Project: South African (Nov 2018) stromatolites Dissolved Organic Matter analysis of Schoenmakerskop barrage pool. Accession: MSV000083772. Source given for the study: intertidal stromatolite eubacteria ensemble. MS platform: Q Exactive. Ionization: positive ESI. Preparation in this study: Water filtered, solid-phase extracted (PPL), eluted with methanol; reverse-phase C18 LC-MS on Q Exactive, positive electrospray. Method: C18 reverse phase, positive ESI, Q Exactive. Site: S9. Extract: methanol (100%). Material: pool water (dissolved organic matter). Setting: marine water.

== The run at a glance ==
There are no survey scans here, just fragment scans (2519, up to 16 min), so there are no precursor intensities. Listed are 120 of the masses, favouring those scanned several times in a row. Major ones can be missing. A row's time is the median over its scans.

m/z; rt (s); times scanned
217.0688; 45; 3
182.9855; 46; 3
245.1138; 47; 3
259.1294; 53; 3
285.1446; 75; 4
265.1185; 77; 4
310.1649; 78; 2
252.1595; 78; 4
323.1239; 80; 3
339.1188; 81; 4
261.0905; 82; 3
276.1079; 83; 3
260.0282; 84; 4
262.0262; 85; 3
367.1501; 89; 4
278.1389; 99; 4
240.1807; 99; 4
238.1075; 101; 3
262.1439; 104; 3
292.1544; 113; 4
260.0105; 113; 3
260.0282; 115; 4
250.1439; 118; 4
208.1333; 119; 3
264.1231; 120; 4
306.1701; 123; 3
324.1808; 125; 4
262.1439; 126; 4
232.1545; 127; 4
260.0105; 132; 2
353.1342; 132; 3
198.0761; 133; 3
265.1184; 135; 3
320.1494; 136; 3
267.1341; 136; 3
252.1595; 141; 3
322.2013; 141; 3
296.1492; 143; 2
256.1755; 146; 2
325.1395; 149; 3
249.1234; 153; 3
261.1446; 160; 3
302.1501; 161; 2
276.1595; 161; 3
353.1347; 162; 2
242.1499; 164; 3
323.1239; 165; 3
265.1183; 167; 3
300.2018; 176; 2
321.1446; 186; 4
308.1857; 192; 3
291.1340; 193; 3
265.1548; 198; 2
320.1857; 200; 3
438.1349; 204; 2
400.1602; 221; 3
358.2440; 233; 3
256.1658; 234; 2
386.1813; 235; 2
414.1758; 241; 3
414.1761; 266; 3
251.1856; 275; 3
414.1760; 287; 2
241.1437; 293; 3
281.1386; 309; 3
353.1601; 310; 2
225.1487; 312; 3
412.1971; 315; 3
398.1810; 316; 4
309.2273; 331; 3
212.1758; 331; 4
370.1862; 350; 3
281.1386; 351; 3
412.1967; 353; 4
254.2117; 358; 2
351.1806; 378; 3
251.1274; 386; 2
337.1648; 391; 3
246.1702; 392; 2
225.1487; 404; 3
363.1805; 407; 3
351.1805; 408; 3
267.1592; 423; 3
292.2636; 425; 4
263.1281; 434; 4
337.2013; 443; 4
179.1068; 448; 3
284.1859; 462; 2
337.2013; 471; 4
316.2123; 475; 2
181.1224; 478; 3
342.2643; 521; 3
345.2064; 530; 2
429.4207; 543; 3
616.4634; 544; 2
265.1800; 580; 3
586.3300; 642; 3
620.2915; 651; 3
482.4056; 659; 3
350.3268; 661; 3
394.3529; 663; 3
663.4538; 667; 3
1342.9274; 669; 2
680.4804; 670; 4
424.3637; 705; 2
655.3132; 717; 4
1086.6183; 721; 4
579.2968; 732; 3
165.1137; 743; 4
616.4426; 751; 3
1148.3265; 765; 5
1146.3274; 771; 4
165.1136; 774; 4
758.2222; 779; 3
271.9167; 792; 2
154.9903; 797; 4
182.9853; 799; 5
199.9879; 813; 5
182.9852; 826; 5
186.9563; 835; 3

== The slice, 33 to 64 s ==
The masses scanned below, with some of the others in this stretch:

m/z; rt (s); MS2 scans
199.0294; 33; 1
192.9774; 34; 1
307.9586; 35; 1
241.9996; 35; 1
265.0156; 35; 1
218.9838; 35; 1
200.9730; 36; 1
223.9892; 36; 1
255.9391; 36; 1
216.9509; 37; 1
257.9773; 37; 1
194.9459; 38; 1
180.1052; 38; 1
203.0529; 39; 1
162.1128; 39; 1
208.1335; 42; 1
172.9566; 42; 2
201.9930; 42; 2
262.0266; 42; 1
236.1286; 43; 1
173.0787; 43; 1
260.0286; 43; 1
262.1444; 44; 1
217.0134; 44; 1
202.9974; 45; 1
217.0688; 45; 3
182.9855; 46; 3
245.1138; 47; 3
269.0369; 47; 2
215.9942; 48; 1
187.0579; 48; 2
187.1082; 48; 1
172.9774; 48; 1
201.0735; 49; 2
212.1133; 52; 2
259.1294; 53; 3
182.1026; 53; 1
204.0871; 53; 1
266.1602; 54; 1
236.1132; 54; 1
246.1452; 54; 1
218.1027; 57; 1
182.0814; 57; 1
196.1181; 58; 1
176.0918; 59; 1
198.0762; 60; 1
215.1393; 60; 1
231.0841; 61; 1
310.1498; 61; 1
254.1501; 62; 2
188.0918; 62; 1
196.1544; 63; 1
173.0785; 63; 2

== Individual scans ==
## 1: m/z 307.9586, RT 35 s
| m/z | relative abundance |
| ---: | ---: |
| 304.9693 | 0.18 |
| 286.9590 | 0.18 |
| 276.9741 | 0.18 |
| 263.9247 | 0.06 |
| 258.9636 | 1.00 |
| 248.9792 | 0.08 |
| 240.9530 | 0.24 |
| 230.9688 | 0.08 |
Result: Likely inorganic or metal-containing ion.

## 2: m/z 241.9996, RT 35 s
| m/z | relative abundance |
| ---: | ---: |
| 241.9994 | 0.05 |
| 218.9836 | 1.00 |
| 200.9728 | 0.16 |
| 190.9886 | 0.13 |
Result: Likely inorganic or metal-containing ion.

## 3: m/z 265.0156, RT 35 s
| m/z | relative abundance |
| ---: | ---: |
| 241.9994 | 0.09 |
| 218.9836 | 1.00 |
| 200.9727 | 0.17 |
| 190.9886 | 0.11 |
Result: Likely metal adduct ion.

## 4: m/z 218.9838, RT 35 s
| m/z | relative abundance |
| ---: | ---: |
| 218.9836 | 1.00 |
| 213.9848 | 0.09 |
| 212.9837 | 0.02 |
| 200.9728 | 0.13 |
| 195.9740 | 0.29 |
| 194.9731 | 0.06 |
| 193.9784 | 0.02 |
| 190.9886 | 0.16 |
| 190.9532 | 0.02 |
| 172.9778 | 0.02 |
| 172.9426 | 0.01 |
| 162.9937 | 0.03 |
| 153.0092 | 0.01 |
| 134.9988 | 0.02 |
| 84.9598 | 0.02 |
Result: Likely inorganic or metal-containing ion.

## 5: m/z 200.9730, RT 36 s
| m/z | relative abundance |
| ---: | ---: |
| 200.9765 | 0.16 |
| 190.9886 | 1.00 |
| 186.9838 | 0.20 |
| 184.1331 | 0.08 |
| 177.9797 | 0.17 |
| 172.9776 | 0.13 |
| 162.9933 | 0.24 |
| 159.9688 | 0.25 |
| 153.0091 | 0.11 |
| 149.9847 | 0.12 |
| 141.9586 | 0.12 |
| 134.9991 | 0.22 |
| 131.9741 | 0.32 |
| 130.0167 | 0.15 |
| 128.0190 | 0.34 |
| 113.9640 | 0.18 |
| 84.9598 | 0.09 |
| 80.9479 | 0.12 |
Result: Reads as calcium adduct ion (CaC8H3NO3+). A better scan would help confirm this.

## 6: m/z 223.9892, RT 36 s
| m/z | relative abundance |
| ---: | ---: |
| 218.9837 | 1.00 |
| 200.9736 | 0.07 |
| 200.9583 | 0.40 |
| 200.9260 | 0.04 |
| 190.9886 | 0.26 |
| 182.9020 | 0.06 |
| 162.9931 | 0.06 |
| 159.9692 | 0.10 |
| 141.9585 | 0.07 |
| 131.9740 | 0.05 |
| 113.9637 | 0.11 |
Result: Likely inorganic or metal-containing ion.

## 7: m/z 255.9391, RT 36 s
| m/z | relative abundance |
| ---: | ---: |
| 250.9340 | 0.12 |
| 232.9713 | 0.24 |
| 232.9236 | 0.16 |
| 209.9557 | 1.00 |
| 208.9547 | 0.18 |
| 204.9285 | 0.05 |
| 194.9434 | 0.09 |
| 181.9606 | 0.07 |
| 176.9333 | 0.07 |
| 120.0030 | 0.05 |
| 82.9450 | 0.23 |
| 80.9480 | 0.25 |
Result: Likely inorganic or metal-containing ion.

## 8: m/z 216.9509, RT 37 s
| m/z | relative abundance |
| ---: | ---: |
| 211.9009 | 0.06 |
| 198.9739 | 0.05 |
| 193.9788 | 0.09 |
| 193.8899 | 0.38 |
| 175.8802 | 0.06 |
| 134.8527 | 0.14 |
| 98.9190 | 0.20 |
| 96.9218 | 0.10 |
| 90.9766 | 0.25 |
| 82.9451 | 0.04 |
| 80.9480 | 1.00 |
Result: Likely inorganic or metal-containing ion.

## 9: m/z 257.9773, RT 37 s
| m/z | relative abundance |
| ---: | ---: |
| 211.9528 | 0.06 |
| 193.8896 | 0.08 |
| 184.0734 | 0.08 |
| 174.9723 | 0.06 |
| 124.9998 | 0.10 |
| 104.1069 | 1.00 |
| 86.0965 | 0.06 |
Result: Likely inorganic or metal-containing ion. A better scan would help confirm this.

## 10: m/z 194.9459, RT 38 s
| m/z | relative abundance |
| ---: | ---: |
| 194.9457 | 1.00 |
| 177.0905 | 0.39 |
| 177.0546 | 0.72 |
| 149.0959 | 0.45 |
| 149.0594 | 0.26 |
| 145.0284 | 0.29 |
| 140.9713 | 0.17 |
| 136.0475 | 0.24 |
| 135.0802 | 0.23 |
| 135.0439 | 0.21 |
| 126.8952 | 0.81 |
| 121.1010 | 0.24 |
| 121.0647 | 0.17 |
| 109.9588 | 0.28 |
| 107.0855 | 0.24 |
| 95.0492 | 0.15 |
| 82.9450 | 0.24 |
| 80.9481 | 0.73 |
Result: Unknown.

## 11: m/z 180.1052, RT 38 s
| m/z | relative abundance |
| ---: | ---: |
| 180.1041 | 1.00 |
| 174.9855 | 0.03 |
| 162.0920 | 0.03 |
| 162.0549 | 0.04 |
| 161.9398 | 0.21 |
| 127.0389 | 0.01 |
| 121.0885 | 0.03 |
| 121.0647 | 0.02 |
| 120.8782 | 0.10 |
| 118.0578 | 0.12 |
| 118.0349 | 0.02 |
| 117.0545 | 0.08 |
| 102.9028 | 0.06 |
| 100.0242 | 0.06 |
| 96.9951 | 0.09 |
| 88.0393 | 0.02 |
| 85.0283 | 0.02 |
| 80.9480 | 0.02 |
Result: No confident match or formula.

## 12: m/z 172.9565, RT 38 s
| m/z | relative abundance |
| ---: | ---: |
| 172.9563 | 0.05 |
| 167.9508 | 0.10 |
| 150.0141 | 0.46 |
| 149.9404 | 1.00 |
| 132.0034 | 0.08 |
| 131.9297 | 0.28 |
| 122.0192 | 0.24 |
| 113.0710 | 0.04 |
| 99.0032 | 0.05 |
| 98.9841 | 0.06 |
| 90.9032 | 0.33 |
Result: Reads as iron adduct ion (FeC4H6N2Cl+).

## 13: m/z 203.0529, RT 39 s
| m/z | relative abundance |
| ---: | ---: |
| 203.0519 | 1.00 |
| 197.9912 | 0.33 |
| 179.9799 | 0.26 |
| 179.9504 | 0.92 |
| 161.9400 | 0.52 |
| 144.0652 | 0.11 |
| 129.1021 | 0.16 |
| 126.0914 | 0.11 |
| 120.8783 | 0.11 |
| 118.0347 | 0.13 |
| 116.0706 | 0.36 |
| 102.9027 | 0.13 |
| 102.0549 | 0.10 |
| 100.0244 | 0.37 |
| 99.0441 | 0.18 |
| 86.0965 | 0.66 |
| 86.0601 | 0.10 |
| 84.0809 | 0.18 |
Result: Not annotated.

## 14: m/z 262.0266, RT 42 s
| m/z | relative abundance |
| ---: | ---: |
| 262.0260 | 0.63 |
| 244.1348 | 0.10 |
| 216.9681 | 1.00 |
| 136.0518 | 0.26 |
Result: Neutral losses: C2H7N to 216.9681. Candidate ion formulas, none certain: C13H9ClNO3+ 0.44.

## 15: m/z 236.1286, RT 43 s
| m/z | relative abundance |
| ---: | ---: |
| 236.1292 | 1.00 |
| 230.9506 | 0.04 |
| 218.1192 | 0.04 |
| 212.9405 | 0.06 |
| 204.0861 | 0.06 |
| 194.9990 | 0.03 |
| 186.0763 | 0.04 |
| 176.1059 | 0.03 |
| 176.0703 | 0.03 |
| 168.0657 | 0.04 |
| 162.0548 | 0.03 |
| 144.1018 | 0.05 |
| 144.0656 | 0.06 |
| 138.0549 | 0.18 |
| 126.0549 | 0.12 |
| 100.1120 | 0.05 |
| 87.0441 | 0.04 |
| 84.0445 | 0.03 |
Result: Ion formula probably C13H18NO3+.
Peak assignments:
- 236.1292: precursor
- 176.0703: C10H10NO2+ (C3H8O lost)
- 168.0657: C8H10NO3+ (C5H8 lost)
- 162.0548: C9H8NO2+ (C4H10O lost)
- 144.1018: C7H14NO2+ (C6H4O lost)
- 144.0656: C6H10NO3+ (C7H8 lost)
- 138.0549: C7H8NO2+ (C6H10O lost)
- 126.0549: C6H8NO2+
- 100.1120: C6H14N+
- 87.0441: C4H7O2+
- 84.0445: C4H6NO+

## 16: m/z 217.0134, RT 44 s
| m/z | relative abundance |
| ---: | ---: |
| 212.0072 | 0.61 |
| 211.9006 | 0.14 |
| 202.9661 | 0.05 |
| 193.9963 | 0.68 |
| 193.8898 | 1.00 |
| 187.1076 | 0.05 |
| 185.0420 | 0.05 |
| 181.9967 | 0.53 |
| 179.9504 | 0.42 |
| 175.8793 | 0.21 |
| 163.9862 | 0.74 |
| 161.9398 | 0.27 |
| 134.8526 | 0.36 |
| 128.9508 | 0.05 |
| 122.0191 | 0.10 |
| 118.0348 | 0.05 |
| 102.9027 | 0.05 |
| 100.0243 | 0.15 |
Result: Likely inorganic or metal-containing ion.

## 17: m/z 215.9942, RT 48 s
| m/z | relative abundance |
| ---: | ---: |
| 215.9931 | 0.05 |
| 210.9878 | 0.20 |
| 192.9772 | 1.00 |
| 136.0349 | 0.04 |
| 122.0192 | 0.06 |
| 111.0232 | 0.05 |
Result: Likely inorganic or metal-containing ion.

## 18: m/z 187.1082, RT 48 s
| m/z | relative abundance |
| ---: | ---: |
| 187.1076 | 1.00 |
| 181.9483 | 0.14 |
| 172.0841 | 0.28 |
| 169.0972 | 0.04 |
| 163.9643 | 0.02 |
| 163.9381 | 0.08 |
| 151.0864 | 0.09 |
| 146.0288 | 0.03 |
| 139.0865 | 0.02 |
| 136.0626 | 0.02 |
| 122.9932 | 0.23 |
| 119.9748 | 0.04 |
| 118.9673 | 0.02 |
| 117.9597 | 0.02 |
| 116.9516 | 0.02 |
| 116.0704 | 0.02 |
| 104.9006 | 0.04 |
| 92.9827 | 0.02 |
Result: Ion formula probably C8H15N2O3+. A better scan would help confirm this.

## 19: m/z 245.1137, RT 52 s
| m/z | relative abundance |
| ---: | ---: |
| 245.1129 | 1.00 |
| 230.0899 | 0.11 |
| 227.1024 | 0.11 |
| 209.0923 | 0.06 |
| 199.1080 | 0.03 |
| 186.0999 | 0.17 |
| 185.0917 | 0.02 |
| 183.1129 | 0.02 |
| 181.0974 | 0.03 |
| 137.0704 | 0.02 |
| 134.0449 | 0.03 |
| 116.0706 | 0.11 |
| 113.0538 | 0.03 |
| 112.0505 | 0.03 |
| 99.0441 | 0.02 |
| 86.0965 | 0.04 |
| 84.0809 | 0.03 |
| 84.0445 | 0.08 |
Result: Tentatively Palythine, COC1=C(NCC(=O)O)CC(O)(CO)CC1=N (C10H16N2O5, [M+H]+). Likely class: Carboxylic acids and derivatives.
Ranked candidates for C10H16N2O5 [M+H]+:
- Palythine, COC1=C(NCC(=O)O)CC(O)(CO)CC1=N (53%)
- not listed (47%)
Peak assignments:
- 245.1129: precursor
- 230.0899: C9H14N2O5+•
- 227.1024: C10H15N2O4+ (H2O lost)
- 209.0923: C10H13N2O3+ (2 H2O lost)
- 199.1080: C9H15N2O3+ (CH2O2 lost)
- 185.0917: C8H13N2O3+ (C2H4O2 lost)
- 183.1129: C9H15N2O2+ (CH2O3 lost)
- 181.0974: C9H13N2O2+ (CH2O2 + H2O lost)
- 137.0704: C7H9N2O+
- 134.0449: C4H8NO4+
- 116.0706: C5H10NO2+
- 99.0441: C5H7O2+
- 86.0965: C5H12N+
- 84.0809: C5H10N+
- 84.0445: C4H6NO+

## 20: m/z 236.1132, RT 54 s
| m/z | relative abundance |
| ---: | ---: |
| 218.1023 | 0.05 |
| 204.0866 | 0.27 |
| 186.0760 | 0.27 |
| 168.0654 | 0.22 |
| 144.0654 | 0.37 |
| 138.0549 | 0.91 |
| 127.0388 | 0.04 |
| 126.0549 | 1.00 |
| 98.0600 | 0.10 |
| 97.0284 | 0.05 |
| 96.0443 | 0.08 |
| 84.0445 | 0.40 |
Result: [M+H]+ of C9H17NO6; probably Methyl 2-acetamido-2-deoxy-glucopyranoside, COC1OC(CO)C(O)C(O)C1NC(C)=O or a near isomer.
Ranked candidates for C9H17NO6 [M+H]+:
- Methyl 2-acetamido-2-deoxy-glucopyranoside, COC1OC(CO)C(O)C(O)C1NC(C)=O (29%)
- COC1OC(CO)C(O)C(NC(C)=O)C1O (4%)
- COC1OC(C(O)CO)C(O)C1NC(C)=O (3%)
- not listed (64%)
Peak assignments:
- 218.1023: C9H16NO5+ (H2O lost)
- 204.0866: C8H14NO5+ (CH4O lost)
- 186.0760: C8H12NO4+
- 168.0654: C8H10NO3+
- 144.0654: C6H10NO3+ (C3H8O3 lost)
- 138.0549: C7H8NO2+
- 127.0388: C6H7O3+
- 126.0549: C6H8NO2+
- 98.0600: C5H8NO+
- 97.0284: C5H5O2+
- 96.0443: C5H6NO+
- 84.0445: C4H6NO+

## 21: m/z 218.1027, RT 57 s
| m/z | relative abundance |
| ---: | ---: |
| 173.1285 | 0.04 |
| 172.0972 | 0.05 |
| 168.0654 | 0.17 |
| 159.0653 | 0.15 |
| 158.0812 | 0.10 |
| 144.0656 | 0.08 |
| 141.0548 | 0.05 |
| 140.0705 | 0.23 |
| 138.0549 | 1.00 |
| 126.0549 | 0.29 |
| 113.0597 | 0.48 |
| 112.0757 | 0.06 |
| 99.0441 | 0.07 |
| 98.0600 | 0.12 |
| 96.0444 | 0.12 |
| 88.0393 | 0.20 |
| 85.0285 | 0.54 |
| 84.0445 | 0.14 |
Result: Low-mass fragments fit 172.0972 C8H14NO3+, 159.0653 C7H11O4+, 158.0812 C7H12NO3+, 144.0656 C6H10NO3+, 140.0705 C7H10NO2+, 126.0549 C6H8NO2+, 113.0597 C6H9O2+, 112.0757 C6H10NO+, 99.0441 C5H7O2+, 98.0600 C5H8NO+, 96.0444 C5H6NO+, 88.0393 C3H6NO2+, 85.0285 C4H5O2+, 84.0445 C4H6NO+.

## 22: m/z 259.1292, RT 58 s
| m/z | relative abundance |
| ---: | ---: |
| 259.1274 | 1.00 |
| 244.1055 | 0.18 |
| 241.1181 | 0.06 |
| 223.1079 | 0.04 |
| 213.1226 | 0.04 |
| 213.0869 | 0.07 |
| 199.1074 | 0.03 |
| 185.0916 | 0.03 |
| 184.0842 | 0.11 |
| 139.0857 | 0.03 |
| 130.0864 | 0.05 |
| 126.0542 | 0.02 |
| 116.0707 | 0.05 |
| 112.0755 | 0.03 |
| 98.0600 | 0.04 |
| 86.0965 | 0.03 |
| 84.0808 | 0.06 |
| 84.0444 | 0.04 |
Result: Ion C11H19N2O5+, likely [M+H]+ of C11H18N2O5; structure open.
Peak assignments:
- 259.1274: precursor
- 244.1055: C10H16N2O5+•
- 241.1181: C11H17N2O4+ (H2O lost)
- 223.1079: C11H15N2O3+ (2 H2O lost)
- 213.1226: C10H17N2O3+ (CH2O2 lost)
- 213.0869: C9H13N2O4+ (C2H6O lost)
- 199.1074: C9H15N2O3+ (C2H4O2 lost)
- 185.0916: C8H13N2O3+ (C3H6O2 lost)
- 184.0842: C8H12N2O3+•
- 139.0857: C7H11N2O+
- 130.0864: C6H12NO2+
- 126.0542: C6H8NO2+
- 116.0707: C5H10NO2+
- 112.0755: C6H10NO+
- 98.0600: C5H8NO+
- 86.0965: C5H12N+
- 84.0808: C5H10N+
- 84.0444: C4H6NO+

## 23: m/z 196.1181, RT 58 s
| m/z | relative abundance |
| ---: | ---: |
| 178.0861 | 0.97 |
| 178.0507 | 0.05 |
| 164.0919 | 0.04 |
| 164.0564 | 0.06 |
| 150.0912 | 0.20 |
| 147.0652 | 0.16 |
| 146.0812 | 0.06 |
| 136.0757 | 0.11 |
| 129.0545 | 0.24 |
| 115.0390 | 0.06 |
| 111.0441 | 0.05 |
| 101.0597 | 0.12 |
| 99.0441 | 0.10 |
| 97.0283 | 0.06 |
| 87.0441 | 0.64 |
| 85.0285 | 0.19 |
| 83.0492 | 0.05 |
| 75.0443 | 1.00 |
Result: Ion C7H18NO5+, likely [M+NH4]+ of C7H14O5; structure open.
Ranked candidates for C7H14O5 [M+NH4]+:
- 2-(dimethoxymethyl)oxolane-3,4-diol, COC(OC)C1OCC(O)C1O (4%)
- 5-(hydroxymethyl)-2,4-dimethoxyoxolan-3-ol, COC1OC(CO)C(OC)C1O (3%)
- 2-(hydroxymethyl)-4,5-dimethoxyoxolan-3-ol, COC1OC(CO)C(O)C1OC (3%)
- not listed (90%)
Peak assignments:
- 164.0919: C6H14NO4+ (CH4O lost)
- 147.0652: C6H11O4+
- 129.0545: C6H9O3+
- 115.0390: C5H7O3+
- 111.0441: C6H7O2+
- 101.0597: C5H9O2+
- 99.0441: C5H7O2+
- 97.0283: C5H5O2+
- 87.0441: C4H7O2+
- 85.0285: C4H5O2+
- 83.0492: C5H7O+
- 75.0443: C3H7O2+

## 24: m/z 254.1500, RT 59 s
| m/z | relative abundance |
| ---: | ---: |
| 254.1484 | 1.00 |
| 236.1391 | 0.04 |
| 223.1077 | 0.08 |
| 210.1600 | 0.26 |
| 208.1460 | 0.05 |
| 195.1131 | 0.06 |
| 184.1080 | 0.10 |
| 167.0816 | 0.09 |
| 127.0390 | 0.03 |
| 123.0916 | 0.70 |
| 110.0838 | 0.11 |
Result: Ion C12H20N3O3+, likely [M+H]+ of C12H19N3O3; structure open.
Peak assignments:
- 254.1484: precursor
- 236.1391: C12H18N3O2+ (H2O lost)
- 223.1077: C11H15N2O3+ (CH5N lost)
- 210.1600: C11H20N3O+ (CO2 lost)
- 195.1131: C10H15N2O2+ (C2H5NO lost)
- 184.1080: C8H14N3O2+ (C4H6O lost)
- 167.0816: C8H11N2O2+ (C4H9NO lost)
- 127.0390: C6H7O3+
- 123.0916: C7H11N2+

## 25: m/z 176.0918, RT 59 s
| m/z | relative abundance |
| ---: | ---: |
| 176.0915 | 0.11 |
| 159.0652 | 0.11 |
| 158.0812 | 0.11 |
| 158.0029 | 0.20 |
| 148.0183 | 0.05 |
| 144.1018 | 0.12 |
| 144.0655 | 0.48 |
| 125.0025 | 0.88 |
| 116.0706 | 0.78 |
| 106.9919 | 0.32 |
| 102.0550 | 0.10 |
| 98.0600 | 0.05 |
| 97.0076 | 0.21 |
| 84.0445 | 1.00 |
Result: Ion C7H14NO4+, likely [M+H]+ of C7H13NO4; structure open. Likely class: Carboxylic acids and derivatives.
Ranked candidates for C7H13NO4 [M+H]+:
- dimethyl 2-aminopentanedioate, COC(=O)CCC(N)C(=O)OC (43%)
- Poly(gamma-ethyl L-glutamate), CCOC(=O)CCC(N)C(=O)O (4%)
- not listed (53%)
Peak assignments:
- 176.0915: precursor
- 159.0652: C7H11O4+ (NH3 lost)
- 158.0812: C7H12NO3+ (H2O lost)
- 144.0655: C6H10NO3+ (CH4O lost)
- 116.0706: C5H10NO2+ (C2H4O2 lost)
- 102.0550: C4H8NO2+ (C3H6O2 lost)
- 98.0600: C5H8NO+ (C2H6O3 lost)
- 84.0445: C4H6NO+ (C3H8O3 lost)

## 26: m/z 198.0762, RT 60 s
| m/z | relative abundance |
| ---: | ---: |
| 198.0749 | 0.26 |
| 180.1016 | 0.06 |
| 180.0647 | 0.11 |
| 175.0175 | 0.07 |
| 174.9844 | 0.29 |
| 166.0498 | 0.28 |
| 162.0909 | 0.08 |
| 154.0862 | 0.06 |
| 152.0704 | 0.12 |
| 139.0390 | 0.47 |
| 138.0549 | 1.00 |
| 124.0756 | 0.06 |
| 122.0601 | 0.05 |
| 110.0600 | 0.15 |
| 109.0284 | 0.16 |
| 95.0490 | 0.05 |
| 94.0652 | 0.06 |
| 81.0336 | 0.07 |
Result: Ion formula C9H12NO4+; adduct and structure open.
Peak assignments:
- 198.0749: precursor
- 180.0647: C9H10NO3+ (H2O lost)
- 166.0498: C8H8NO3+ (CH4O lost)
- 154.0862: C8H12NO2+ (CO2 lost)
- 152.0704: C8H10NO2+ (CH2O2 lost)
- 139.0390: C7H7O3+ (C2H5NO lost)
- 138.0549: C7H8NO2+ (C2H4O2 lost)
- 124.0756: C7H10NO+ (C2H2O3 lost)
- 122.0601: C7H8NO+ (C2H4O3 lost)
- 110.0600: C6H8NO+ (C3H4O3 lost)
- 109.0284: C6H5O2+ (C3H7NO2 lost)
- 95.0490: C6H7O+
- 94.0652: C6H8N+
- 81.0336: C5H5O+

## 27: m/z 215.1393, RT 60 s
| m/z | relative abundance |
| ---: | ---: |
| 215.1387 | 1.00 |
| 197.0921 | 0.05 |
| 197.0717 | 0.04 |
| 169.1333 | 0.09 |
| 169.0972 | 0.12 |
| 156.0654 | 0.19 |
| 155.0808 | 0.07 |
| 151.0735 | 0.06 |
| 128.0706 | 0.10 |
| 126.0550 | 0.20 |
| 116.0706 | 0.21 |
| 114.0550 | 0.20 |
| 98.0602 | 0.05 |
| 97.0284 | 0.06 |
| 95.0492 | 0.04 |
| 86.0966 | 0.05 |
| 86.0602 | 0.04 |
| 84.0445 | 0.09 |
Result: Ion C10H19N2O3+, likely [M+H]+ of C10H18N2O3; structure open.
Peak assignments:
- 215.1387: precursor
- 169.1333: C9H17N2O+ (CH2O2 lost)
- 169.0972: C8H13N2O2+ (C2H6O lost)
- 156.0654: C7H10NO3+ (C3H9N lost)
- 155.0808: C7H11N2O2+ (C3H8O lost)
- 128.0706: C6H10NO2+ (C4H9NO lost)
- 126.0550: C6H8NO2+ (C4H11NO lost)
- 116.0706: C5H10NO2+ (C5H9NO lost)
- 114.0550: C5H8NO2+
- 98.0602: C5H8NO+
- 97.0284: C5H5O2+
- 95.0492: C6H7O+
- 86.0966: C5H12N+
- 86.0602: C4H8NO+
- 84.0445: C4H6NO+

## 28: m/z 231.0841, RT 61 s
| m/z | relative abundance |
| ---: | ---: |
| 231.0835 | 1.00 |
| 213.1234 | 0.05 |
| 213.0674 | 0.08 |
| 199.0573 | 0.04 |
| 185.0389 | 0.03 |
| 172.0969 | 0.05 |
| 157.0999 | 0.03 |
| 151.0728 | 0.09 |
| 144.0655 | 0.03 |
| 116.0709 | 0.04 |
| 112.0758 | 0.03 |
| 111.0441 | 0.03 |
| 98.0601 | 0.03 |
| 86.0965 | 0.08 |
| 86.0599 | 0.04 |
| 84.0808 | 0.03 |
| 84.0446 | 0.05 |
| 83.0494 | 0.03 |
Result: Neutral losses: CH4O to 199.0573. Low-mass fragments fit 112.0758 C6H10NO+, 98.0601 C5H8NO+, 86.0599 C4H8NO+, 84.0808 C5H10N+, 84.0446 C4H6NO+. Commonly read as 84.0808 (lysine or pipecolate immonium), 84.0446 (glutamate or glutamine fragment), though other structures fit.

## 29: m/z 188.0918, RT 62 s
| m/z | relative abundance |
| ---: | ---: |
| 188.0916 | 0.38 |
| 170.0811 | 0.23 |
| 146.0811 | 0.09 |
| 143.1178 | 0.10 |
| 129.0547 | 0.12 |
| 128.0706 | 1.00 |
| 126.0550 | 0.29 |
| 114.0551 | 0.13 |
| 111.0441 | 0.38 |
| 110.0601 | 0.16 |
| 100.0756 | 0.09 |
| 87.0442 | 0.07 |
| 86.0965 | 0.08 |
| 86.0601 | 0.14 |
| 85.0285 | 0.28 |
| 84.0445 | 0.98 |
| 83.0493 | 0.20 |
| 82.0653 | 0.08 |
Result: Ion formula C8H14NO4+; adduct and structure open.
Peak assignments:
- 188.0916: precursor
- 170.0811: C8H12NO3+ (H2O lost)
- 146.0811: C6H12NO3+ (C2H2O lost)
- 129.0547: C6H9O3+ (C2H5NO lost)
- 128.0706: C6H10NO2+ (C2H4O2 lost)
- 126.0550: C6H8NO2+ (C2H6O2 lost)
- 114.0551: C5H8NO2+ (C3H6O2 lost)
- 111.0441: C6H7O2+ (C2H7NO2 lost)
- 110.0601: C6H8NO+ (C2H6O3 lost)
- 100.0756: C5H10NO+ (C3H4O3 lost)
- 87.0442: C4H7O2+
- 86.0965: C5H12N+
- 86.0601: C4H8NO+
- 85.0285: C4H5O2+
- 84.0445: C4H6NO+
- 83.0493: C5H7O+
- 82.0653: C5H8N+

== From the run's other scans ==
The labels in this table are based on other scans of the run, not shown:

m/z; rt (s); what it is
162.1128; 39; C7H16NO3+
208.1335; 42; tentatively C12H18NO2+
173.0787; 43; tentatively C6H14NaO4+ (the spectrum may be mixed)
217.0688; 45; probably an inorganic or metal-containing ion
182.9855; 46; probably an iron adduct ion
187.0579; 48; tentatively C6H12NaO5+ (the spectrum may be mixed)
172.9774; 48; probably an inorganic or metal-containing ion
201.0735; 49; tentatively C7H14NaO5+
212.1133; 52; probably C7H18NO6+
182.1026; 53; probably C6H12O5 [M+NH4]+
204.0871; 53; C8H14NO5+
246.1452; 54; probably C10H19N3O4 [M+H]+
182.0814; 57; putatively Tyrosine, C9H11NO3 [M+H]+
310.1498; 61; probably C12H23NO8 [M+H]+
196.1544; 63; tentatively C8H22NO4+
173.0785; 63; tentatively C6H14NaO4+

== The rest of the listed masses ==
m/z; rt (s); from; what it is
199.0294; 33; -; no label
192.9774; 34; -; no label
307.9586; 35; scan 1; probably an inorganic or metal-containing ion
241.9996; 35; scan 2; probably an inorganic or metal-containing ion
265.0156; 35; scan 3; probably a metal adduct ion
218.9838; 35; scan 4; probably an inorganic or metal-containing ion
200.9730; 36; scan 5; probably a calcium adduct ion
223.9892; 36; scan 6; probably an inorganic or metal-containing ion
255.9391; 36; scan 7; probably an inorganic or metal-containing ion
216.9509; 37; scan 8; probably an inorganic or metal-containing ion
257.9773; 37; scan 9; probably an inorganic or metal-containing ion
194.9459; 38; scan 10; no label
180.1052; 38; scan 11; no label
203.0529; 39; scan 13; no label
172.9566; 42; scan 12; probably an iron adduct ion
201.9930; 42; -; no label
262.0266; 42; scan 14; no label
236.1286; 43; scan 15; tentatively C13H18NO3+
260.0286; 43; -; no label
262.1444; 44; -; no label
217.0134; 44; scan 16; probably an inorganic or metal-containing ion
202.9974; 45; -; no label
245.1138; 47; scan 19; tentatively Palythine, C10H16N2O5 [M+H]+
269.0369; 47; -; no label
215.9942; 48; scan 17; probably an inorganic or metal-containing ion
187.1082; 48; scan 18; tentatively C8H15N2O3+
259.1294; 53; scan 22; probably C11H18N2O5 [M+H]+
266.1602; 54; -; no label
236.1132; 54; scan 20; likely Methyl 2-acetamido-2-deoxy-glucopyranoside or an isomer, C9H17NO6 [M+H]+
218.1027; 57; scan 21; no label
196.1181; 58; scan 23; probably C7H14O5 [M+NH4]+
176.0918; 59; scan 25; probably C7H13NO4 [M+H]+
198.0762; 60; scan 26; C9H12NO4+
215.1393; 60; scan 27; probably C10H18N2O3 [M+H]+
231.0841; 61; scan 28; no label
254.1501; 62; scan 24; probably C12H19N3O3 [M+H]+
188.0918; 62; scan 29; C8H14NO4+